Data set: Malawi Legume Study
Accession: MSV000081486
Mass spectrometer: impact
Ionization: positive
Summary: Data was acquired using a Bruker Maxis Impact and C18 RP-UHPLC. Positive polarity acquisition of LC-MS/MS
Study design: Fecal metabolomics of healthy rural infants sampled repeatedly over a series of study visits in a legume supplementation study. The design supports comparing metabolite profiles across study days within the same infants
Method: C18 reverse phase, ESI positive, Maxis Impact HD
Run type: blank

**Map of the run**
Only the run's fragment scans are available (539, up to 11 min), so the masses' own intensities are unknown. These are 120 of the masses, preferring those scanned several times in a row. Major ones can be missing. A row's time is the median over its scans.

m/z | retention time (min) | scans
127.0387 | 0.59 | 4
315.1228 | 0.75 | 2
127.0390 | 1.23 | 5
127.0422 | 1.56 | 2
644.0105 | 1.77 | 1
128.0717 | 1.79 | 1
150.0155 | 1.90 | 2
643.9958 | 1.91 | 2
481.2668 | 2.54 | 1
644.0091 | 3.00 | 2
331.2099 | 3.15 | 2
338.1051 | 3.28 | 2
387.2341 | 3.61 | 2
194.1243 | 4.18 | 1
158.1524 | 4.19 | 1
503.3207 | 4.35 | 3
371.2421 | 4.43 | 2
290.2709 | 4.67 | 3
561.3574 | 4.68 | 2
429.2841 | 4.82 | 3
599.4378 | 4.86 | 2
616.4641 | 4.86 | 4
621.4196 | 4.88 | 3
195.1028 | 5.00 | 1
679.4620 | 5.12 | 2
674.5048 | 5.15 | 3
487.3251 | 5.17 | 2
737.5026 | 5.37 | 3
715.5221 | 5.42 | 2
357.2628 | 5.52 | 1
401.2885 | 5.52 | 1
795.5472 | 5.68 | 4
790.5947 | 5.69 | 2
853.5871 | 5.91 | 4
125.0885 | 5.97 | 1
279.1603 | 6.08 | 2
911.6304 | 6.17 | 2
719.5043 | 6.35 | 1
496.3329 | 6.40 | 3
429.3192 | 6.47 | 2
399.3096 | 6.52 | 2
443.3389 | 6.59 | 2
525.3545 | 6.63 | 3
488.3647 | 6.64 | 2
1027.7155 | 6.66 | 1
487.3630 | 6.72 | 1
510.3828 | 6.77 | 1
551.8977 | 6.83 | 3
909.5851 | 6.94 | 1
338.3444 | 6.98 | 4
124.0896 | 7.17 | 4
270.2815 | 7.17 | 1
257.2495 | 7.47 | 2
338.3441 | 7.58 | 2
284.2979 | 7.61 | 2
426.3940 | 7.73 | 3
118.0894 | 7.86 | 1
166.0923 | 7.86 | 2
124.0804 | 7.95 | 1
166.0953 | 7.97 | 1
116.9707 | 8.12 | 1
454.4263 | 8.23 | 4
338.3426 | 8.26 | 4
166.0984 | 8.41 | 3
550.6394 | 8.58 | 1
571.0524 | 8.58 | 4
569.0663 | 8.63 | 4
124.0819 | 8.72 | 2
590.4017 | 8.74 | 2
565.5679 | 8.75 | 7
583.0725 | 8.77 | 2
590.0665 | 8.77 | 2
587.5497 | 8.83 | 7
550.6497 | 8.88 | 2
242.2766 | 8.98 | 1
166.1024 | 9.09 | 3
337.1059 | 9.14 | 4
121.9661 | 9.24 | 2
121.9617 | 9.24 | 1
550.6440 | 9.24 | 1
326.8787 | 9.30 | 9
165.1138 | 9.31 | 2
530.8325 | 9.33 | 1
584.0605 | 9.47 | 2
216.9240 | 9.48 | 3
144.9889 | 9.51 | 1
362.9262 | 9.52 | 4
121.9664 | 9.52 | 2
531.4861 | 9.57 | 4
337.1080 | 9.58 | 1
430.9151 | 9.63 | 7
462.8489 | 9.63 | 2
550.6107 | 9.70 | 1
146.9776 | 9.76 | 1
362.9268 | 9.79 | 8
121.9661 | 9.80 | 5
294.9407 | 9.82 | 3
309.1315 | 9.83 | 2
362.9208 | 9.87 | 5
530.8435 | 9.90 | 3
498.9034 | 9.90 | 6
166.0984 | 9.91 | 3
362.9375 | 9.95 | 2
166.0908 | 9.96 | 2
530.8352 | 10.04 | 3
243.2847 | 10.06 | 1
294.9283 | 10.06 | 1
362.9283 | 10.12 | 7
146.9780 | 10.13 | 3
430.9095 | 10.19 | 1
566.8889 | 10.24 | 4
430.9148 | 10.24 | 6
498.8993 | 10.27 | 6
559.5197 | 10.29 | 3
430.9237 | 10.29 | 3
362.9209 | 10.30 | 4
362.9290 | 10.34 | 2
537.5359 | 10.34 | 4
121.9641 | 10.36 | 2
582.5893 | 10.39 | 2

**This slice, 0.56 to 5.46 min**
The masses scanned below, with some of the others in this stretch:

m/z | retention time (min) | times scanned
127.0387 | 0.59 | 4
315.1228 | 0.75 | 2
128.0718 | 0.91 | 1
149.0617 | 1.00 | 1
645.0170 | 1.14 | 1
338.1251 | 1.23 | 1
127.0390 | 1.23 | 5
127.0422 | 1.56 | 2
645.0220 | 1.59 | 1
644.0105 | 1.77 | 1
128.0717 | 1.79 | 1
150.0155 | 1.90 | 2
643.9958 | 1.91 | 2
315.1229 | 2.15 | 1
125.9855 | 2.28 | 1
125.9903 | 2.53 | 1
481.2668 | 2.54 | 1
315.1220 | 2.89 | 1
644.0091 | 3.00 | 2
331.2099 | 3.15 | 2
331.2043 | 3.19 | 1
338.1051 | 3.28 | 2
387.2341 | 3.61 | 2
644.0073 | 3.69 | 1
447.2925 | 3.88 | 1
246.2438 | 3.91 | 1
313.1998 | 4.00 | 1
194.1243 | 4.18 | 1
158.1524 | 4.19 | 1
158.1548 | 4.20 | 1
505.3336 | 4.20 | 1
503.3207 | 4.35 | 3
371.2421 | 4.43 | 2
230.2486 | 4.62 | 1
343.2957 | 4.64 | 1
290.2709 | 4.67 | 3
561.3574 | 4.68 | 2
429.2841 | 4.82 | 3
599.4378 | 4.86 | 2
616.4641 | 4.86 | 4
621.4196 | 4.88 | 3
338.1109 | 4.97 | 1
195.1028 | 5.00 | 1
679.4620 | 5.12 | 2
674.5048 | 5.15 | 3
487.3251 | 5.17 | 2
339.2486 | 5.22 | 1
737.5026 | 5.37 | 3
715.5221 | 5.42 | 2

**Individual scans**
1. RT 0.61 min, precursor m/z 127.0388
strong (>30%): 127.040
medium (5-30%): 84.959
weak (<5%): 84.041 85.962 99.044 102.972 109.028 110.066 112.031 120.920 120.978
Tentative composition C6H7O3+.

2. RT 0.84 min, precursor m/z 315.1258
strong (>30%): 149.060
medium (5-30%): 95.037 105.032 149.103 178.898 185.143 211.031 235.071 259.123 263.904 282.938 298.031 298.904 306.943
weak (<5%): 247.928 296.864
C18H19O5+; most likely C18H18O5 as [M+H]+. No structure assigned. A better scan would help confirm this. Confidence 0.78.
Peak assignments: m/z 149.060 C9H9O2+
Candidates for C18H18O5 [M+H]+, with the chance of each: 30% Diethylene glycol dibenzoate, O=C(OCCOCCOC(=O)c1ccccc1)c1ccccc1; 70% none of these

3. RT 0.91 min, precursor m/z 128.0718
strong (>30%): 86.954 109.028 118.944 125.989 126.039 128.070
Tentative composition C6H10NO2+. A better scan would help confirm this.

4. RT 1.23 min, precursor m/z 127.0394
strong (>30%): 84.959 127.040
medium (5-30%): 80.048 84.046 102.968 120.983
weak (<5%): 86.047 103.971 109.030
Reads as inorganic or metal-containing ion. Confidence 0.80.

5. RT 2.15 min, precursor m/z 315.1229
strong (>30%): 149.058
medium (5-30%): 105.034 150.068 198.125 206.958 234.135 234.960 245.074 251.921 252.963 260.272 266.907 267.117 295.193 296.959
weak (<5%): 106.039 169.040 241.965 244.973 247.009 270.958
[M+H]+ of C18H18O5, probably Diethylene glycol dibenzoate, O=C(OCCOCCOC(=O)c1ccccc1)c1ccccc1. Some main peaks are unassigned, so the spectrum may be mixed.

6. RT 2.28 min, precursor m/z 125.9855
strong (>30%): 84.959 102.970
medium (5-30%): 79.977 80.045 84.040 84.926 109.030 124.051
Reads as calcium adduct ion (CaC3H4NO2+). Confidence 0.65.

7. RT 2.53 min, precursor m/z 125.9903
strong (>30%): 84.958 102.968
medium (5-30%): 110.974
Reads as inorganic or metal-containing ion. Confidence 0.80.

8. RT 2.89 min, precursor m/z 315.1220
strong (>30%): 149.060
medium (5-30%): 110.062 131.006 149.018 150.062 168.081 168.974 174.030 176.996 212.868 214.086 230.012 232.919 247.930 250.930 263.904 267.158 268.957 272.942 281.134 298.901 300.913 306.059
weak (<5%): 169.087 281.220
C18H19O5+; most likely C18H18O5 as [M+H]+. No structure assigned. A better scan would help confirm this. Confidence 0.76.
Peak assignments: m/z 169.087 C9H13O3+; m/z 149.060 C9H9O2+
Candidates for C18H18O5 [M+H]+, with the chance of each: 19% Diethylene glycol dibenzoate, O=C(OCCOCCOC(=O)c1ccccc1)c1ccccc1; 81% none of these

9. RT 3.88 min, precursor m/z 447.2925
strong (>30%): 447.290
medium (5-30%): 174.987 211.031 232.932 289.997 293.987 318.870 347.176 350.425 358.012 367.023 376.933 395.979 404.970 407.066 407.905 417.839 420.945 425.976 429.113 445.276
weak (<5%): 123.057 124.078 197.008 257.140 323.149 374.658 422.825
Ion formula C21H44NaO8+; adduct and structure open. Another ion of the same compound would help confirm this.

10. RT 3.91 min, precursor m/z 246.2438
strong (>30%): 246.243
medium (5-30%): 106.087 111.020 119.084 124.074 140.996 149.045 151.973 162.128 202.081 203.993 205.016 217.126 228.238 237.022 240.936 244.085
Ion formula C14H32NO2+; adduct and structure open. A better scan would help confirm this.

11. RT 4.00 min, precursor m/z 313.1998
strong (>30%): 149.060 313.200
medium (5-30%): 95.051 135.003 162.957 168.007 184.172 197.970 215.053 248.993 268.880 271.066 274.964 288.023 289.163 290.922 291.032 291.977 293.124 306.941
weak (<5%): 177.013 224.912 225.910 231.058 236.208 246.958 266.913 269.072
Tentative composition C17H29O5+. A better scan would help confirm this.

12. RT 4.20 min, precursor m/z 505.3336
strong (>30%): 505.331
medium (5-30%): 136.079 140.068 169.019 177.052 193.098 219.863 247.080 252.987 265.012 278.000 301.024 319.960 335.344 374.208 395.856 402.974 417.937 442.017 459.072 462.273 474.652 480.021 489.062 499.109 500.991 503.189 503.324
Tentative composition C24H50NaO9+. Another ion of the same compound would help confirm this.

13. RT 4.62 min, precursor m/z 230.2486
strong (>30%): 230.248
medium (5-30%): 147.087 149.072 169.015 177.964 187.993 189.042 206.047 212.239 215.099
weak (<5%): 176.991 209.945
Tentative composition C14H32NO+.

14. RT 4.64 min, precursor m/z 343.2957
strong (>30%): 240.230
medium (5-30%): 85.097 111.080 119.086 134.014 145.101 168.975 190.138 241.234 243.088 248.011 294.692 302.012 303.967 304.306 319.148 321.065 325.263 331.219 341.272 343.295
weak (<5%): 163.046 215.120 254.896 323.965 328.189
Ion formula C19H39N2O3+; adduct and structure open.

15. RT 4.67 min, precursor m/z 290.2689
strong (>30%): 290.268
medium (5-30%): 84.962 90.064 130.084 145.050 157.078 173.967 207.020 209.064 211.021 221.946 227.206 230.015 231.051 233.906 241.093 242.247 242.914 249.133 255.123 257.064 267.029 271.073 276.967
Tentative composition C16H36NO3+. A better scan would help confirm this.

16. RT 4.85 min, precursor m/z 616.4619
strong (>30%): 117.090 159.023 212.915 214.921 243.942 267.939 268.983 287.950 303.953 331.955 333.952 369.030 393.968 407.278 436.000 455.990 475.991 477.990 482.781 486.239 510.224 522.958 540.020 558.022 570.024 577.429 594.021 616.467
Ion formula C30H66NO11+; adduct and structure open. A better scan would help confirm this. Some main peaks are unassigned, so the spectrum may be mixed.

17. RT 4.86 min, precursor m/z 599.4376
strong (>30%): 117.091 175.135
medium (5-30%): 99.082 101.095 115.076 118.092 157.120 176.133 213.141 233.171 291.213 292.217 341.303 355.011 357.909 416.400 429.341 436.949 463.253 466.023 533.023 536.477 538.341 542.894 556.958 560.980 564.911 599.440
Tentatively PPG (10), CC(O)COC(C)COC(C)COC(C)COC(C)COC(C)COC(C)COC(C)COC(C)COC(C)CO (C30H62O11, [M+H]+).

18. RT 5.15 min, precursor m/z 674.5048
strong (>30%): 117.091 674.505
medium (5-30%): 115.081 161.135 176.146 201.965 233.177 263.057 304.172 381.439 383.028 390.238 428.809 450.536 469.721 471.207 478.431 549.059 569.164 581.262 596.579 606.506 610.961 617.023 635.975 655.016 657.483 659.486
Tentative composition C33H72NO12+. A better scan would help confirm this.

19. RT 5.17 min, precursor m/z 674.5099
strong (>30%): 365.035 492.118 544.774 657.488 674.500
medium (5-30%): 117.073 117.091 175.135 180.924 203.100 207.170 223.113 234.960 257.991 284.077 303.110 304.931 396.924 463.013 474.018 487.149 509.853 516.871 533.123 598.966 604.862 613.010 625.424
Tentative composition C33H72NO12+. A better scan would help confirm this. Some main peaks are unassigned, so the spectrum may be mixed.

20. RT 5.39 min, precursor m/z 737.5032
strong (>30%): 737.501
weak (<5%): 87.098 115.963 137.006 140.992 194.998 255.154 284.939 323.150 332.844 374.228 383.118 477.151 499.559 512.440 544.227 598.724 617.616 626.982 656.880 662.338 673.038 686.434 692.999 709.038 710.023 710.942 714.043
Tentative composition C36H74NaO13+. Another ion of the same compound would help confirm this.

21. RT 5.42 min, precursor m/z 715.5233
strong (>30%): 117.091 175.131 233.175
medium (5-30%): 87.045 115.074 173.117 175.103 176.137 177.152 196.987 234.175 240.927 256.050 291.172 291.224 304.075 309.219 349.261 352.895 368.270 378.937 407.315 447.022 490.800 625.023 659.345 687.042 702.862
[M+H]+ of C36H74O13, probably PPG (12), CC(O)COC(C)COC(C)COC(C)COC(C)COC(C)COC(C)COC(C)COC(C)COC(C)COC(C)COC(C)CO. Confidence 0.83. Likely class: Organooxygen compounds.
Peak assignments: m/z 349.261 C18H37O6+; m/z 309.219 C22H29O+; m/z 233.175 C12H25O4+; m/z 173.117 C9H17O3+; m/z 117.091 C6H13O2+; m/z 87.045 C4H7O2+
Candidates for C36H74O13 [M+H]+, with the chance of each: 83% PPG (12), CC(O)COC(C)COC(C)COC(C)COC(C)COC(C)COC(C)COC(C)COC(C)COC(C)COC(C)COC(C)CO; 17% none of these

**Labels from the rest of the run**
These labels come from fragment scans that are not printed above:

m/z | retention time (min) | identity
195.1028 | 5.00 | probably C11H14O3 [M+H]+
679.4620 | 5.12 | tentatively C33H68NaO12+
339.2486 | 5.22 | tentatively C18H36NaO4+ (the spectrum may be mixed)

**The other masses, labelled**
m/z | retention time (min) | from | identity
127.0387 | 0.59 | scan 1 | tentatively C6H7O3+
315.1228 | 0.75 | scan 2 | probably C18H18O5 [M+H]+
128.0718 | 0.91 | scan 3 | tentatively C6H10NO2+
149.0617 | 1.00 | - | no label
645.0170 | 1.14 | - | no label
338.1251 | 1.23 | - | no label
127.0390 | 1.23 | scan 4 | probably an inorganic or metal-containing ion
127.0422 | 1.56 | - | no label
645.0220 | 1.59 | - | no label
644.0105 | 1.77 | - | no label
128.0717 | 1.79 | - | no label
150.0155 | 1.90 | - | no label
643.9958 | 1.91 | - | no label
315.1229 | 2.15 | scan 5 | likely Diethylene glycol dibenzoate, C18H18O5 [M+H]+ (the spectrum may be mixed), usually a lab contaminant
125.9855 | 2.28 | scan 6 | probably a calcium adduct ion
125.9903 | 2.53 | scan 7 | probably an inorganic or metal-containing ion
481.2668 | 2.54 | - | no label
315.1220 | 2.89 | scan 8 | probably C18H18O5 [M+H]+
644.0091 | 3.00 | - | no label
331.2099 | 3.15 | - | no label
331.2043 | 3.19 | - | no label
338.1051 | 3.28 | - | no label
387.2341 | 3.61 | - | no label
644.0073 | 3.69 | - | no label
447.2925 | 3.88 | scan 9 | probably C21H44NaO8+
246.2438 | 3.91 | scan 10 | probably C14H32NO2+
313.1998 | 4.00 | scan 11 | tentatively C17H29O5+
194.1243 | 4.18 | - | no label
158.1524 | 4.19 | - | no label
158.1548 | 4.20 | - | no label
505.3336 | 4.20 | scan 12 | tentatively C24H50NaO9+
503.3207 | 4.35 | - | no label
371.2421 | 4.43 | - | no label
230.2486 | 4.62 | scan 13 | tentatively C14H32NO+
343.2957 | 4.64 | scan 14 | probably C19H39N2O3+
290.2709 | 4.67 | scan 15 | tentatively C16H36NO3+
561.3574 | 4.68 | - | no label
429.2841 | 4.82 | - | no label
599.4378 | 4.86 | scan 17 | tentatively PPG (10), C30H62O11 [M+H]+, usually a lab contaminant
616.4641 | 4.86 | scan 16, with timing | probably [M+NH4]+ of the molecule that gives 599.4378 (tentatively PPG (10)), usually a lab contaminant
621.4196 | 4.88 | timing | probably [M+Na]+ of the molecule that gives 599.4378 (tentatively PPG (10)), usually a lab contaminant
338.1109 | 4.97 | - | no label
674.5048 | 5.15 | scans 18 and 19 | tentatively C33H72NO12+
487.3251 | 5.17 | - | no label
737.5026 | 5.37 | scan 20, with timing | probably [M+Na]+ of the molecule that gives 715.5221 (likely PPG (12)), usually a lab contaminant
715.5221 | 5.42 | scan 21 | likely PPG (12), C36H74O13 [M+H]+, usually a lab contaminant

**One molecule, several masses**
- At 4.86 min, 3 masses probably come from one molecule, tentatively PPG (10) (C30H62O11), usually a lab contaminant: 599.4378 [M+H]+, 621.4196 [M+Na]+ and 616.4641 [M+NH4]+.
- At 5.42 min, 2 masses probably come from one molecule, likely PPG (12) (C36H74O13), usually a lab contaminant: 715.5221 [M+H]+ and 737.5026 [M+Na]+.